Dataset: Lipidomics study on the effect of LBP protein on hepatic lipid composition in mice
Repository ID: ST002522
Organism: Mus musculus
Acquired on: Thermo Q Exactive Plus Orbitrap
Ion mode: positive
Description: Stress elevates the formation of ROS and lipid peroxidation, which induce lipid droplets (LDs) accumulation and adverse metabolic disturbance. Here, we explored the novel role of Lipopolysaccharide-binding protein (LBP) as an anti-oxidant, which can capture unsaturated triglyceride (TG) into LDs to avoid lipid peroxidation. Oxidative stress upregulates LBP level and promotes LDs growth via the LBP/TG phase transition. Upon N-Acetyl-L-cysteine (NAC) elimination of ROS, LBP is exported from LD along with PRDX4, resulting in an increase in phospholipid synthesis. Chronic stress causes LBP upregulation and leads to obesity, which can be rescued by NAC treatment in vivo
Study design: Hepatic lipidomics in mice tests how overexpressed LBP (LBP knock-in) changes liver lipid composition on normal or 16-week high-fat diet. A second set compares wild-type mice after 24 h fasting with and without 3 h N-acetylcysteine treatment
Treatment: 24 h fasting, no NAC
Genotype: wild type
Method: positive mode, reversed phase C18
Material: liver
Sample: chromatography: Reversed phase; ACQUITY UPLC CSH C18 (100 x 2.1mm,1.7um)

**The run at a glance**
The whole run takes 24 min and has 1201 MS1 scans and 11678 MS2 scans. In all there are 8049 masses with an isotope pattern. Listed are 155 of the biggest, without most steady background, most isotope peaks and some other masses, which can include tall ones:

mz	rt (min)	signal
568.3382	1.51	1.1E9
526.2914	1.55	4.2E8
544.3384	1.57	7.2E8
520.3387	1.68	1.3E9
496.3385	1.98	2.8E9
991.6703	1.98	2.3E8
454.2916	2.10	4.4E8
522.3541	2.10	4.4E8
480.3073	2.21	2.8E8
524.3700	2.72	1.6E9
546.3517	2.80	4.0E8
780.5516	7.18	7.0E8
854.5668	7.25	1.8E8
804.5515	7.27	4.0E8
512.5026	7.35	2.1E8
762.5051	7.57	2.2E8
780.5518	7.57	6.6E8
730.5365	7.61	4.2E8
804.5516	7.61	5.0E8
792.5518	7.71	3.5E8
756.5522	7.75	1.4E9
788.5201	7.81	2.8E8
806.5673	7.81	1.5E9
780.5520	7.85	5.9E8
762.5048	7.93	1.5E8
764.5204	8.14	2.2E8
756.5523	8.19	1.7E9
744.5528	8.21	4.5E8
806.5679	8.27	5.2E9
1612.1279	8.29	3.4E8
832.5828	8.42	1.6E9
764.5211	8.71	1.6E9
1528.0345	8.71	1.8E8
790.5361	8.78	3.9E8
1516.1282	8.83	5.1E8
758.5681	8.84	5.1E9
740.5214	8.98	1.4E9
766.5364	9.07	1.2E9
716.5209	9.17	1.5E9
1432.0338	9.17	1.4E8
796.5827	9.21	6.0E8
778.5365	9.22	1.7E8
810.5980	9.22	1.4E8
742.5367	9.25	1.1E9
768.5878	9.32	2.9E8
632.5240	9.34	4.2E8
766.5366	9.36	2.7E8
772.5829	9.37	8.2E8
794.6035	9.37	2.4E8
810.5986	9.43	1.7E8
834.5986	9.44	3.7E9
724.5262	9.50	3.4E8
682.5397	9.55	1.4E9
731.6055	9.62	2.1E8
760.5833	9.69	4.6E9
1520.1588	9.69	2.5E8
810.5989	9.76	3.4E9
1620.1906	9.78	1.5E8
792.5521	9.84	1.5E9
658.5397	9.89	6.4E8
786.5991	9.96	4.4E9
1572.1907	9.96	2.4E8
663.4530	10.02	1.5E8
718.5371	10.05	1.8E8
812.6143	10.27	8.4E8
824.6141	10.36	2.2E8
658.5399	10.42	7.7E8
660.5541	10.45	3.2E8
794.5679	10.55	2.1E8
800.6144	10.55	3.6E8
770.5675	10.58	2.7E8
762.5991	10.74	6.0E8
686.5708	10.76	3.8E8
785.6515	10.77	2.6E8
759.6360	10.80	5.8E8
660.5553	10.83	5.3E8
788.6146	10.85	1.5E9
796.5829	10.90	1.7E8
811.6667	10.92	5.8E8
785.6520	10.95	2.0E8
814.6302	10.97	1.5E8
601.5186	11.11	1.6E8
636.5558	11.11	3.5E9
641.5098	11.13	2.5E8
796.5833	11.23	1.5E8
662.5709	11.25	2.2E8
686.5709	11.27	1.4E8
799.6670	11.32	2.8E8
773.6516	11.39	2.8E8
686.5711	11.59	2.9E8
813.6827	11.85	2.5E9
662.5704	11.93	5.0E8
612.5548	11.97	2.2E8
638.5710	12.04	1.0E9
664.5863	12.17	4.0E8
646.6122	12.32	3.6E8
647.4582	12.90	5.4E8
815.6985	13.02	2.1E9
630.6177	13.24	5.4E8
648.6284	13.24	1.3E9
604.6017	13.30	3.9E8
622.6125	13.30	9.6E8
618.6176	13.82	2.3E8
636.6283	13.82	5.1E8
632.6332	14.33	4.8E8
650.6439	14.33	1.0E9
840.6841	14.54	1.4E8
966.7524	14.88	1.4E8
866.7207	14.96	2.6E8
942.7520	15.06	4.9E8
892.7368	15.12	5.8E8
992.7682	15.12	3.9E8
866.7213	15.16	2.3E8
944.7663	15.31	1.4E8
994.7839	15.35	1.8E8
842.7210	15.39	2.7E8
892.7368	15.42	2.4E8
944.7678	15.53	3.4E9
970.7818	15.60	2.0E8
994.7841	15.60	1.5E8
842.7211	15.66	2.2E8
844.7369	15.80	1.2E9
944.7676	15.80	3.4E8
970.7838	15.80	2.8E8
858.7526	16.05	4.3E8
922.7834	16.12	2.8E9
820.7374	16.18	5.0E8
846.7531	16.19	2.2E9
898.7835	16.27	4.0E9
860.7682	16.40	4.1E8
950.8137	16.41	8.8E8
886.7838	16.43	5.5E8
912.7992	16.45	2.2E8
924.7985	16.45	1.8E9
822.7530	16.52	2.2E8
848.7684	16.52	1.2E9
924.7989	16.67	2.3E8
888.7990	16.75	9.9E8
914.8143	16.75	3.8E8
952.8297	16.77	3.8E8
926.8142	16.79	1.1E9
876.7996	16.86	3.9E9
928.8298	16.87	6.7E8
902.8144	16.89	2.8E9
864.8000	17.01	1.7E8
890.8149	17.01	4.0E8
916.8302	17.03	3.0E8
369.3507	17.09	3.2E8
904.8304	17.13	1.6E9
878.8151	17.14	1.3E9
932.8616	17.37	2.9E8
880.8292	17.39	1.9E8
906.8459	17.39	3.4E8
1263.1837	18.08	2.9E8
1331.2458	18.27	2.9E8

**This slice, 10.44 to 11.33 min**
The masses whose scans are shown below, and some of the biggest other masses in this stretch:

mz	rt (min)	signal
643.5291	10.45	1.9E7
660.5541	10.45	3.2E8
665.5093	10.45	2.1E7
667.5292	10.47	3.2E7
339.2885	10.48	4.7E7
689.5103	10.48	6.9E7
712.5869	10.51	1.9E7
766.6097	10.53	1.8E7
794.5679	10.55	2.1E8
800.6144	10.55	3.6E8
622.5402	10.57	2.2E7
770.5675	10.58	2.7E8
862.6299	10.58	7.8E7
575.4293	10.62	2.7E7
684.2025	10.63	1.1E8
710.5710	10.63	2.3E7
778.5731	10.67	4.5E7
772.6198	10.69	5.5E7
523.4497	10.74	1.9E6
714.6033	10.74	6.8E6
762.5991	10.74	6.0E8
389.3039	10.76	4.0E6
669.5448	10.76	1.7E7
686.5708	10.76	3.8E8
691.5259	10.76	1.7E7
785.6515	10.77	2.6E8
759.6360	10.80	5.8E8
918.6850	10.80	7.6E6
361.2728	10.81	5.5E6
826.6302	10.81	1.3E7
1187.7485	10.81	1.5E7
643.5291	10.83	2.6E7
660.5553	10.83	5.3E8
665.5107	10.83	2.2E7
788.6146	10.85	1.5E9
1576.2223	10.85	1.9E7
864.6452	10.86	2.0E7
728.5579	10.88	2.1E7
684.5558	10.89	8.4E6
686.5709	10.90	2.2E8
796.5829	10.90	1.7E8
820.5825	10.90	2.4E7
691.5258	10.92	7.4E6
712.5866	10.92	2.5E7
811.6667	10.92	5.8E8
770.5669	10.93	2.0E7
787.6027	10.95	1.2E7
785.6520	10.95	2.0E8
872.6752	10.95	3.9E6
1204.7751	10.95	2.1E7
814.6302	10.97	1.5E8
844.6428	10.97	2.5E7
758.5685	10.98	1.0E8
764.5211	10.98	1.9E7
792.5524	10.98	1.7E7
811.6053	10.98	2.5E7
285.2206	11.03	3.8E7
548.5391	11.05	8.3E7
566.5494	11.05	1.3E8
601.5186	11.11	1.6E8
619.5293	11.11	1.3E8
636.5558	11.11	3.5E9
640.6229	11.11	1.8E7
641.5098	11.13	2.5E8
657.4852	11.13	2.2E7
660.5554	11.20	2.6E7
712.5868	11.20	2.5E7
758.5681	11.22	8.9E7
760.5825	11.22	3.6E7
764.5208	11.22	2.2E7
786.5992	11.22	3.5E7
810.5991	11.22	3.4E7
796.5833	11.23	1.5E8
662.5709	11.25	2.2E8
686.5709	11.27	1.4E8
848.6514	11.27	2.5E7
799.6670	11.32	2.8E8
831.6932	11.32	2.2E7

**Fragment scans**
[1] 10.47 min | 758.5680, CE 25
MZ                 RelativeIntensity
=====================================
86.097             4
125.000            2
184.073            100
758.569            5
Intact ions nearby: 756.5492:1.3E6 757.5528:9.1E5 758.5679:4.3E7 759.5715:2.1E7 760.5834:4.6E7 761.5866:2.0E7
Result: Lipid PC 34:2 (C42H80NO8P, [M+H]+); chains and positions are not fixed.
Peaks: 184.073 C5H15NO4P+; 758.569 C42H81NO8P+ (precursor)

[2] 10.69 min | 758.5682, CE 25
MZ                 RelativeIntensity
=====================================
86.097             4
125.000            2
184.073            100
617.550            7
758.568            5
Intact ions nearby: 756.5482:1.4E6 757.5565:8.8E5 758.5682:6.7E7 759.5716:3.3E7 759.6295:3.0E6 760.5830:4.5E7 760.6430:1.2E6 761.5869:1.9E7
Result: Composition C42H81NO8P+; not identified further. Likely class: Glycerophospholipids.
Peaks: 86.097 C5H12N+; 184.073 C5H15NO4P+; 617.550 C40H73O4+; 758.568 C42H81NO8P+ (precursor)

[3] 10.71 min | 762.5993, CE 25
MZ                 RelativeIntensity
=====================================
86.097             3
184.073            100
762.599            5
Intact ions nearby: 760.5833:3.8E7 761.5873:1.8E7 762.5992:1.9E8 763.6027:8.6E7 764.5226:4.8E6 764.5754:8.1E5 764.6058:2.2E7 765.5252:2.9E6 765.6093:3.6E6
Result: Lipid PC 34:0 (C42H84NO8P, [M+H]+); chains and positions are not fixed.
Peaks: 184.073 C5H15NO4P+; 762.599 C42H85NO8P+ (precursor)

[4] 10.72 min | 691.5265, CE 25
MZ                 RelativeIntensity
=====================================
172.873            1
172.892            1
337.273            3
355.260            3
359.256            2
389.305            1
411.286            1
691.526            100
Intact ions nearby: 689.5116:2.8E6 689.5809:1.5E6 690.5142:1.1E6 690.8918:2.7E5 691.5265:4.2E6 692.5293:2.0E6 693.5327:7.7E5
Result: Best ion formula, uncertain: C43H72NaO5+. Likely class: Glycerolipids.
Peaks: 359.256 C21H36NaO3+; 411.286 C25H40NaO3+; 691.526 C43H72NaO5+ (precursor)

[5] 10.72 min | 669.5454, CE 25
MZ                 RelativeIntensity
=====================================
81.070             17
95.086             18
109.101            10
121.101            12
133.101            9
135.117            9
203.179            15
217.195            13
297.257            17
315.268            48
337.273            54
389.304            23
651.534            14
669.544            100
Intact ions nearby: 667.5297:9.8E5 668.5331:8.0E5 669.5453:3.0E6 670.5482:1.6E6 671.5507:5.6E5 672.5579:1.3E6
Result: Appears at about the same time as scan 4, and the two masses fit one molecule, C43H72O5, as [M+Na]+ there and [M+H]+ here. That would make the ion C43H73O5+.
Peaks: 81.070 C6H9+; 95.086 C7H11+; 109.101 C8H13+; 121.101 C9H13+; 133.101 C10H13+; 135.117 C10H15+; 203.179 C15H23+; 217.195 C16H25+; 297.257 C22H33+; 315.268 C22H35O+; 337.273 C21H37O3+; 389.304 C25H41O3+; 651.534 C43H71O4+ (loss of H2O); 669.544 C43H73O5+ (precursor)

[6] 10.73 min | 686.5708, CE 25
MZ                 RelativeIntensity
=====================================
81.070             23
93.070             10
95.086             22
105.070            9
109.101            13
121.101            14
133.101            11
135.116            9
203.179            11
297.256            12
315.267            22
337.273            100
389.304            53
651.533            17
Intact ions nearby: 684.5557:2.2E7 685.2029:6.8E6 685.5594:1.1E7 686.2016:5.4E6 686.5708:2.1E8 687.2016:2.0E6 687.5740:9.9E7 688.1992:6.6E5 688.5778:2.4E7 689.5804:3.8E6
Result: Appears at about the same time as scan 4, and together they fit one molecule, C43H72O5, as [M+Na]+ there and [M+NH4]+ here. DG 18:2_22:4, C43H72O5, [M+NH4]+; diacylglycerol by its class-specific fragments.
Peaks: 81.070 C6H9+; 93.070 C7H9+; 95.086 C7H11+; 105.070 C8H9+; 109.101 C8H13+; 121.101 C9H13+; 133.101 C10H13+; 135.116 C10H15+; 203.179 C15H23+; 315.267 C22H35O+; 337.273 C21H37O3+; 389.304 C25H41O3+; 651.533 C43H71O4+ (loss of H2O + NH3)

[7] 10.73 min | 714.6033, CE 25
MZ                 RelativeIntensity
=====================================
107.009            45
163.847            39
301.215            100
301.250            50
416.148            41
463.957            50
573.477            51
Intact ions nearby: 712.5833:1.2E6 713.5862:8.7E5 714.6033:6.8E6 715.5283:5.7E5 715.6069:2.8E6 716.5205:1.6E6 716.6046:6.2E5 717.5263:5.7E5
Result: Best ion formula, uncertain: C45H80NO5+. A better scan would help confirm this.

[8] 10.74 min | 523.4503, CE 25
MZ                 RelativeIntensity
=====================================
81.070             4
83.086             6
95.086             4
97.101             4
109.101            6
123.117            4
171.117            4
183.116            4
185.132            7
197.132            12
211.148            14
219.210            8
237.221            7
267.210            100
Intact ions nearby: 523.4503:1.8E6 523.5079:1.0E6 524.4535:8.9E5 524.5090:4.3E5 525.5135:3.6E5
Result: Composition C36H59O2+; not identified further.
Peaks: 83.086 C6H11+; 95.086 C7H11+; 109.101 C8H13+; 123.117 C9H15+; 171.117 C13H15+; 183.116 C14H15+; 185.132 C14H17+; 197.132 C15H17+; 211.148 C16H19+; 219.210 C16H27+; 267.210 C20H27+

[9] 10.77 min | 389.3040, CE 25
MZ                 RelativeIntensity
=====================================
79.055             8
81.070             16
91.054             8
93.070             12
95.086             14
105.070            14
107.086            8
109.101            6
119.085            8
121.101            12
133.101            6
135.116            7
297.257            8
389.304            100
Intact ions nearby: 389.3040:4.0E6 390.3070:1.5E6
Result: Comes out with scan 6, whose fragments include this mass, so it may be a piece formed before the scan. From this scan alone: Composition C25H41O3+; not identified further.
Peaks: 79.055 C6H7+; 81.070 C6H9+; 91.054 C7H7+; 93.070 C7H9+; 95.086 C7H11+; 105.070 C8H9+; 107.086 C8H11+; 109.101 C8H13+; 119.085 C9H11+; 121.101 C9H13+; 133.101 C10H13+; 135.116 C10H15+; 389.304 C25H41O3+ (precursor)

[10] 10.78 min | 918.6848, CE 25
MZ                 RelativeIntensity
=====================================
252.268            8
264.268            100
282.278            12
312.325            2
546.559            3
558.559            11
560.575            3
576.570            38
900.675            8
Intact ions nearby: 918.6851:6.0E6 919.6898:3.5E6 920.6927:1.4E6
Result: Composition C50H96NO13+; not identified further.

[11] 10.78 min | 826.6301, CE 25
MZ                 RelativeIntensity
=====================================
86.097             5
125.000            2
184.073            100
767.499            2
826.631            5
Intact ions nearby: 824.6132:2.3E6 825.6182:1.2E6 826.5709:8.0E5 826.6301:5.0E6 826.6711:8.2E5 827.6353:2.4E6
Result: Best ion formula, uncertain: C47H89NO8P+. Likely class: Glycerophospholipids.
Peaks: 86.097 C5H12N+; 184.073 C5H15NO4P+; 826.631 C47H89NO8P+ (precursor)

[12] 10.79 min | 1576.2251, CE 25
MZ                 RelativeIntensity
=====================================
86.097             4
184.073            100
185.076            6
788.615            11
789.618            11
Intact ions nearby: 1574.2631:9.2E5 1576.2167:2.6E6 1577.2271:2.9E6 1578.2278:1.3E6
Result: Lipid PC 36:1 (C44H86NO8P, [2M+H]+); chains and positions are not fixed. This ion alone may not settle the call.
Peaks: 184.073 C5H15NO4P+

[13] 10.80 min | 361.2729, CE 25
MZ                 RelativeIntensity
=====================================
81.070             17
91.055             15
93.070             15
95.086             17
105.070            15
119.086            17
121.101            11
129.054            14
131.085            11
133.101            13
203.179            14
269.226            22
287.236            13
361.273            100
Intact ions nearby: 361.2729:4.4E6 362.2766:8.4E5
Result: Composition C23H37O3+; not identified further. Possibly formed in the source.
Peaks: 81.070 C6H9+; 91.055 C7H7+; 93.070 C7H9+; 95.086 C7H11+; 105.070 C8H9+; 119.086 C9H11+; 121.101 C9H13+; 129.054 C6H9O3+; 131.085 C10H11+; 133.101 C10H13+; 203.179 C15H23+; 361.273 C23H37O3+ (precursor)

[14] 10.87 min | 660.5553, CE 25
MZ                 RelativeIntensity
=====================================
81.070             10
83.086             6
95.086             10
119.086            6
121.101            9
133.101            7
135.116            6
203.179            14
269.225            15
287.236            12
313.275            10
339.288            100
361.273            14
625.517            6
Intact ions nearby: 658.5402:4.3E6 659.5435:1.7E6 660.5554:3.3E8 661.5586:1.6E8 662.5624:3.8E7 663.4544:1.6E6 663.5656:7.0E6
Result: Lipid: DG 18:1_20:4 (C41H70O5, [M+NH4]+).
Peaks: 81.070 C6H9+; 83.086 C6H11+; 95.086 C7H11+; 119.086 C9H11+; 121.101 C9H13+; 133.101 C10H13+; 135.116 C10H15+; 203.179 C15H23+; 287.236 C20H31O+; 313.275 C19H37O3+; 339.288 C21H39O3+; 361.273 C23H37O3+

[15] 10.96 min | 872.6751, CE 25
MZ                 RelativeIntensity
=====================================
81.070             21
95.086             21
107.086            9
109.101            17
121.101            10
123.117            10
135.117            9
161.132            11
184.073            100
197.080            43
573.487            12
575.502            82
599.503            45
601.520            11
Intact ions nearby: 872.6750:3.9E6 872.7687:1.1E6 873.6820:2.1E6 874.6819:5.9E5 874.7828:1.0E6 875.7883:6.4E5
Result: Small ions: 161.132 C12H17+, 135.117 C10H15+, 123.117 C9H15+, 121.101 C9H13+, 109.101 C8H13+, 107.086 C8H11+, 95.086 C7H11+, 81.070 C6H9+.

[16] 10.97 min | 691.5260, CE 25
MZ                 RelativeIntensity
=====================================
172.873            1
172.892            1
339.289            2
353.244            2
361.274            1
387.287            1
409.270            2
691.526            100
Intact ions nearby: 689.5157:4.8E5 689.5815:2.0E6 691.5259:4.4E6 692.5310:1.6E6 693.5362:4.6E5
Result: Composition C43H72NaO5+; not identified further.

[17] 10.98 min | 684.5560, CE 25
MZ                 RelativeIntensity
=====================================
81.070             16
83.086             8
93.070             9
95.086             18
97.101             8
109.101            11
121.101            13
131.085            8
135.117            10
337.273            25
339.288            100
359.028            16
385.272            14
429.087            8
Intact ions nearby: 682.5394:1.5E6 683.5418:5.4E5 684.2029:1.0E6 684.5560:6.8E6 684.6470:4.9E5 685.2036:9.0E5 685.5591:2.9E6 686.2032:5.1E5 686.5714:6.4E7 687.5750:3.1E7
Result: Composition C43H74NO5+; not identified further.

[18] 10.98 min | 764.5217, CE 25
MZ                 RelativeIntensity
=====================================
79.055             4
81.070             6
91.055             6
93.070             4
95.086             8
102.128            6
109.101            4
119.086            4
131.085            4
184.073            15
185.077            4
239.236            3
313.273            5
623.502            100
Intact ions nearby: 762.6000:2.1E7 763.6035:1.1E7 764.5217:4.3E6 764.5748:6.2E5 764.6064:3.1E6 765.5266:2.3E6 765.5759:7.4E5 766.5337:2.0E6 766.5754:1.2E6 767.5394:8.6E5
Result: Composition C43H75NO8P+; not identified further.

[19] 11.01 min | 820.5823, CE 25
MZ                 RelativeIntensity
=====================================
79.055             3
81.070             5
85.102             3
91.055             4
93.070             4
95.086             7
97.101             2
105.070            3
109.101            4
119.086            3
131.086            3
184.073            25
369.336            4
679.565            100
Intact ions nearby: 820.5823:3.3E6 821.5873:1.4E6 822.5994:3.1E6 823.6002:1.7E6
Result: Composition C47H83NO8P+; not identified further.

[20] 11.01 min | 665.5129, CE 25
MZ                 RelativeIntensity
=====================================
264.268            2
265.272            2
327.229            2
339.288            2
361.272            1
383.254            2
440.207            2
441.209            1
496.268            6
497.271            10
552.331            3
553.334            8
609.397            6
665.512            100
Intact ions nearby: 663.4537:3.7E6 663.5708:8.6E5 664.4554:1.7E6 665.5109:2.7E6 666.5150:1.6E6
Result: Appears at about the same time as scan 14, and together they fit one molecule, C41H70O5, as [M+NH4]+ there and [M+Na]+ here. That would make the ion C41H70NaO5+.

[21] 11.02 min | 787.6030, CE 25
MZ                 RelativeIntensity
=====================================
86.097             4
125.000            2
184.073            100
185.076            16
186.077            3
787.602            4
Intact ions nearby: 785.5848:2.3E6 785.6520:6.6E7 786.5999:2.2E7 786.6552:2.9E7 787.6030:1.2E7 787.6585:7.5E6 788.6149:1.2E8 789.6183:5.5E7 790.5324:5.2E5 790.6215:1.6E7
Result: Composition C44H85NO8P+; not identified further. Likely class: Glycerophospholipids. The selected precursor is its M+1 isotope peak.

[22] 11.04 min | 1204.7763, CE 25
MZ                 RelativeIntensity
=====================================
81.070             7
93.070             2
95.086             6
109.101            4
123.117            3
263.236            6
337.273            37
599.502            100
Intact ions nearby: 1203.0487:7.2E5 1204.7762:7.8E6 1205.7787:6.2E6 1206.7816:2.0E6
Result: Best ion formula, uncertain: C63H116NO16P2+. This ion alone may not settle the call. Some main peaks are unassigned, so the spectrum may be mixed.

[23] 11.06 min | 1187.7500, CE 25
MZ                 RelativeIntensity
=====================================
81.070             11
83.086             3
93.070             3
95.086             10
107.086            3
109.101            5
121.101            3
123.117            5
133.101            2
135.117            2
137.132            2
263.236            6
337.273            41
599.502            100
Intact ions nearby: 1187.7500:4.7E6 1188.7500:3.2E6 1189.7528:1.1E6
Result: Best ion formula, uncertain: C63H113O16P2+. Some main peaks are unassigned, so the spectrum may be mixed.

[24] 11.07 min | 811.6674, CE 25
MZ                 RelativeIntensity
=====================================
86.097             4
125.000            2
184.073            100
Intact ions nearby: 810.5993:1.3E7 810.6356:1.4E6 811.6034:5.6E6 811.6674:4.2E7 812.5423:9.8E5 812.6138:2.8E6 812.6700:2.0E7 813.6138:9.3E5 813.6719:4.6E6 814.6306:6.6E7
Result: A weak lead: SM 42:3;O2, C47H91N2O6P, [M+H]+.
Peaks: 184.073 C5H15NO4P+

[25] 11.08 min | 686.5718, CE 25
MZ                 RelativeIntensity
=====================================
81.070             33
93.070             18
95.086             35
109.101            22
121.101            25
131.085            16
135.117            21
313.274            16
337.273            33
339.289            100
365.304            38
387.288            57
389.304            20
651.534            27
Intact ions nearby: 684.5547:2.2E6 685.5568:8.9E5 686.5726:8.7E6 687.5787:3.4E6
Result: C43H76NO5+; most likely C43H72O5 as [M+NH4]+. No structure assigned. Likely class: Glycerolipids.
Peaks: 81.070 C6H9+; 93.070 C7H9+; 95.086 C7H11+; 109.101 C8H13+; 121.101 C9H13+; 131.085 C10H11+; 135.117 C10H15+; 313.274 C19H37O3+; 339.289 C21H39O3+; 365.304 C23H41O3+; 651.534 C43H71O4+ (loss of H2O + NH3)

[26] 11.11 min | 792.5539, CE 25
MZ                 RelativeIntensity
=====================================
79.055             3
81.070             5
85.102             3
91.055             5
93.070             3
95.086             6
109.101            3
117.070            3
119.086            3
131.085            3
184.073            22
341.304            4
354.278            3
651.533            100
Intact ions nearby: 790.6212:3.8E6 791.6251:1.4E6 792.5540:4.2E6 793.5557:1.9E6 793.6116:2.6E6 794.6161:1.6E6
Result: Composition C45H79NO8P+; not identified further.

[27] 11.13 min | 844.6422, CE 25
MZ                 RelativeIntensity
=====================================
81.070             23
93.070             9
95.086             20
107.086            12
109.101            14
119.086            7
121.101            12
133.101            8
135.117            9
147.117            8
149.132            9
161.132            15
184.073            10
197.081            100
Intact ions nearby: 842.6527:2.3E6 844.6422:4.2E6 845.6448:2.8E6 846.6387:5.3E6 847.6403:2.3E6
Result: Small ions: 161.132 C12H17+, 149.132 C11H17+, 147.117 C11H15+, 135.117 C10H15+, 133.101 C10H13+, 121.101 C9H13+, 119.086 C9H11+, 109.101 C8H13+, 107.086 C8H11+, 95.086 C7H11+, 93.070 C7H9+, 81.070 C6H9+.

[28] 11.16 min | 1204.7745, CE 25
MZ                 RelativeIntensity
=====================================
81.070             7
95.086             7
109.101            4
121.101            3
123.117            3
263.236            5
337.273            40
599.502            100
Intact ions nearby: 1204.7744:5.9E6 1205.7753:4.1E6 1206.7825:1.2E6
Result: Best ion formula, uncertain: C63H116NO16P2+. This ion alone may not settle the call. Some main peaks are unassigned, so the spectrum may be mixed.

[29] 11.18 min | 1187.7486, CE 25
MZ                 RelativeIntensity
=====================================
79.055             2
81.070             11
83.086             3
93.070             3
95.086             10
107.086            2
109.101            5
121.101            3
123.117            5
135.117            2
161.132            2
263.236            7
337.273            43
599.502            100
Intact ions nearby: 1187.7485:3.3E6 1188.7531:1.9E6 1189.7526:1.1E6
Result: Best ion formula, uncertain: C63H113O16P2+. Some main peaks are unassigned, so the spectrum may be mixed.

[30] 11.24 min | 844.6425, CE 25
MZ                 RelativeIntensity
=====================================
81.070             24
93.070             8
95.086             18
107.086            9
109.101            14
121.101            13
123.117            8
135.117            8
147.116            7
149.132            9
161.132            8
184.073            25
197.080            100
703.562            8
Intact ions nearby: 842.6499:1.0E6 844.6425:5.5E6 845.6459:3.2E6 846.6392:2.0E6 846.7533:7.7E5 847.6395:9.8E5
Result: Small ions: 161.132 C12H17+, 149.132 C11H17+, 147.116 C11H15+, 135.117 C10H15+, 123.117 C9H15+, 121.101 C9H13+, 109.101 C8H13+, 107.086 C8H11+, 95.086 C7H11+, 93.070 C7H9+, 81.070 C6H9+.

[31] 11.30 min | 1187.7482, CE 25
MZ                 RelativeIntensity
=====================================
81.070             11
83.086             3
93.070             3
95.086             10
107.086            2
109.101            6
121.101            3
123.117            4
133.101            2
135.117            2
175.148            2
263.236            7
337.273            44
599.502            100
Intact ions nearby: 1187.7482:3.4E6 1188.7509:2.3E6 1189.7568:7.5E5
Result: Best ion formula, uncertain: C63H113O16P2+. Some main peaks are unassigned, so the spectrum may be mixed.

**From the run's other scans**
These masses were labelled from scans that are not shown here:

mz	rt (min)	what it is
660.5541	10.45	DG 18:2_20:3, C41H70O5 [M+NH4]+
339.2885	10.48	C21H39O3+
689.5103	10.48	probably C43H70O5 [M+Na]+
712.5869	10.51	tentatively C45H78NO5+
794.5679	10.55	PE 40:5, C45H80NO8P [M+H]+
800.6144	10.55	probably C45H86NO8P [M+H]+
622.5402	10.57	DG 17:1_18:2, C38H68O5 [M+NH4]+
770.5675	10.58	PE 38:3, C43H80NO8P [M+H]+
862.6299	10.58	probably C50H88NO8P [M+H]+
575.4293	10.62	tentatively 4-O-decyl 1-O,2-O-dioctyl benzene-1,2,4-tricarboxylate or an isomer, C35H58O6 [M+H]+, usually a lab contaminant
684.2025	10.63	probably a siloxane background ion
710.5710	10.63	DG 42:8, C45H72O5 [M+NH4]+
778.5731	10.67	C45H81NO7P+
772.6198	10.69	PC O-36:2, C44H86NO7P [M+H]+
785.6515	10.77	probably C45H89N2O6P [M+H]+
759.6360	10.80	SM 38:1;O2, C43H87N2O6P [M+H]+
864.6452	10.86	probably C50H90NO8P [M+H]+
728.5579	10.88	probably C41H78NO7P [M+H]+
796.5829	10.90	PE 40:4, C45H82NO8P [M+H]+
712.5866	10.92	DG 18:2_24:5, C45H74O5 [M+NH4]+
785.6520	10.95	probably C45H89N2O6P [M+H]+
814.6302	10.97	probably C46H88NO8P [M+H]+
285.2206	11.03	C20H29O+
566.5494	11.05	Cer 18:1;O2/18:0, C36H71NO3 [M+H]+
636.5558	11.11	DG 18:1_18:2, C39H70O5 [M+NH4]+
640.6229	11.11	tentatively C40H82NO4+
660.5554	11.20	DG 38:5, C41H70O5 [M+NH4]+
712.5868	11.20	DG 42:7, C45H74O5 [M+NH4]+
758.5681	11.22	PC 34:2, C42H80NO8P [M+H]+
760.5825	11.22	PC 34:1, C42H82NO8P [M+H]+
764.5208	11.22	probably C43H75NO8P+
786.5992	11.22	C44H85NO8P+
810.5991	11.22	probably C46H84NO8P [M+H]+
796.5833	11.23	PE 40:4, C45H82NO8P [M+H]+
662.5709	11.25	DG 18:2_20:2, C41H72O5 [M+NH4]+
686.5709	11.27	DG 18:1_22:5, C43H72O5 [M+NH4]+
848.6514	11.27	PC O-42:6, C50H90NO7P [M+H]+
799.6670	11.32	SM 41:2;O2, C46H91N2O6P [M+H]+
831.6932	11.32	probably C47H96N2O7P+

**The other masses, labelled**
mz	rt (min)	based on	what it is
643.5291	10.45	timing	probably [M+H]+ of the molecule that gives 660.5541 (DG 18:2_20:3)
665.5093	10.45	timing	probably [M+Na]+ of the molecule that gives 660.5541 (DG 18:2_20:3)
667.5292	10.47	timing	probably [M+H]+ of the molecule that gives 689.5103 (C43H70O5)
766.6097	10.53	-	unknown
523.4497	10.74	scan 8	C36H59O2+
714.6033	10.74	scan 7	tentatively C45H80NO5+
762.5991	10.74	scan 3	PC 34:0, C42H84NO8P [M+H]+
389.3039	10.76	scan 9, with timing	C25H41O3+, probably an in-source fragment of the molecule that gives 686.5708 (DG 18:2_22:4)
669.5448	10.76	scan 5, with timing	probably [M+H]+ of the molecule that gives 686.5708 (DG 18:2_22:4)
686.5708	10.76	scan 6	DG 18:2_22:4, C43H72O5 [M+NH4]+
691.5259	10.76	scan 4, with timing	probably [M+Na]+ of the molecule that gives 686.5708 (DG 18:2_22:4)
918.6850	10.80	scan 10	probably C50H96NO13+
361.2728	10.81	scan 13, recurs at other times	C23H37O3+ (perhaps background, or a peak's tail)
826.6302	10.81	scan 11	tentatively C47H89NO8P+
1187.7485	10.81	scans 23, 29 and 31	tentatively C63H113O16P2+ (the spectrum may be mixed)
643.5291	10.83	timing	probably [M+H]+ of the molecule that gives 660.5553 (DG 18:1_20:4)
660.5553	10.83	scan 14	DG 18:1_20:4, C41H70O5 [M+NH4]+
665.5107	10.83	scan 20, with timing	probably [M+Na]+ of the molecule that gives 660.5553 (DG 18:1_20:4)
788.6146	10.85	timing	probably [M+H]+ of the molecule that gives 1576.2223 (likely PC 36:1)
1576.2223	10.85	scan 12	likely PC 36:1, C44H86NO8P [2M+H]+
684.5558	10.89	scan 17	probably C43H74NO5+
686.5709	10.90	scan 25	probably C43H72O5 [M+NH4]+
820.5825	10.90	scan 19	probably C47H83NO8P+
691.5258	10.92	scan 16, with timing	probably [M+Na]+ of the molecule that gives 686.5709 (C43H72O5)
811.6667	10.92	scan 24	tentatively SM 42:3;O2, C47H91N2O6P [M+H]+
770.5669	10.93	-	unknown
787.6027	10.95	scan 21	perhaps an isotope peak of C44H85NO8P+
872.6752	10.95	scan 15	unknown
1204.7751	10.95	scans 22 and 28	tentatively C63H116NO16P2+ (the spectrum may be mixed)
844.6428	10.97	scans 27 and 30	unknown
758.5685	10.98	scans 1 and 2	PC 34:2, C42H80NO8P [M+H]+
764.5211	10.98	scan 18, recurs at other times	probably C43H75NO8P+ (perhaps background, or a peak's tail)
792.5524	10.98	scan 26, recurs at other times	probably C45H79NO8P+ (perhaps background, or a peak's tail)
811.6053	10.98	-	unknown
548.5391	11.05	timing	probably [M+H-H2O]+ of the molecule that gives 566.5494 (Cer 18:1;O2/18:0)
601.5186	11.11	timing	probably [M+H-H2O]+ of the molecule that gives 636.5558 (DG 18:1_18:2)
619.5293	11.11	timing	probably [M+H]+ of the molecule that gives 636.5558 (DG 18:1_18:2)
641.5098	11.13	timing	probably [M+Na]+ of the molecule that gives 636.5558 (DG 18:1_18:2)
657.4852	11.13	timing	probably [M+K]+ of the molecule that gives 636.5558 (DG 18:1_18:2)

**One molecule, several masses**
- At 10.45 min, 3 masses probably come from one molecule, DG 18:2_20:3 (C41H70O5): 660.5541 [M+NH4]+, 643.5291 [M+H]+ and 665.5093 [M+Na]+.
- At 10.48 min, 2 masses probably come from one molecule, C43H70O5: 689.5103 [M+Na]+ and 667.5292 [M+H]+.
- At 10.76 min, 4 masses probably come from one molecule, DG 18:2_22:4 (C43H72O5): 686.5708 [M+NH4]+, 669.5448 [M+H]+, 691.5259 [M+Na]+ and 389.3039 fragment.
- At 10.83 min, 3 masses probably come from one molecule, DG 18:1_20:4 (C41H70O5): 660.5553 [M+NH4]+, 643.5291 [M+H]+ and 665.5107 [M+Na]+.
- At 10.85 min, 2 masses probably come from one molecule, likely PC 36:1 (C44H86NO8P): 1576.2223 [2M+H]+ and 788.6146 [M+H]+.
- At 10.90 min, 2 masses probably come from one molecule, C43H72O5: 686.5709 [M+NH4]+ and 691.5258 [M+Na]+.
- At 11.05 min, 2 masses probably come from one molecule, Cer 18:1;O2/18:0 (C36H71NO3): 566.5494 [M+H]+ and 548.5391 [M+H-H2O]+.
- At 11.11 min, 5 masses probably come from one molecule, DG 18:1_18:2 (C39H70O5): 636.5558 [M+NH4]+, 619.5293 [M+H]+, 641.5098 [M+Na]+, 657.4852 [M+K]+ and 601.5186 [M+H-H2O]+.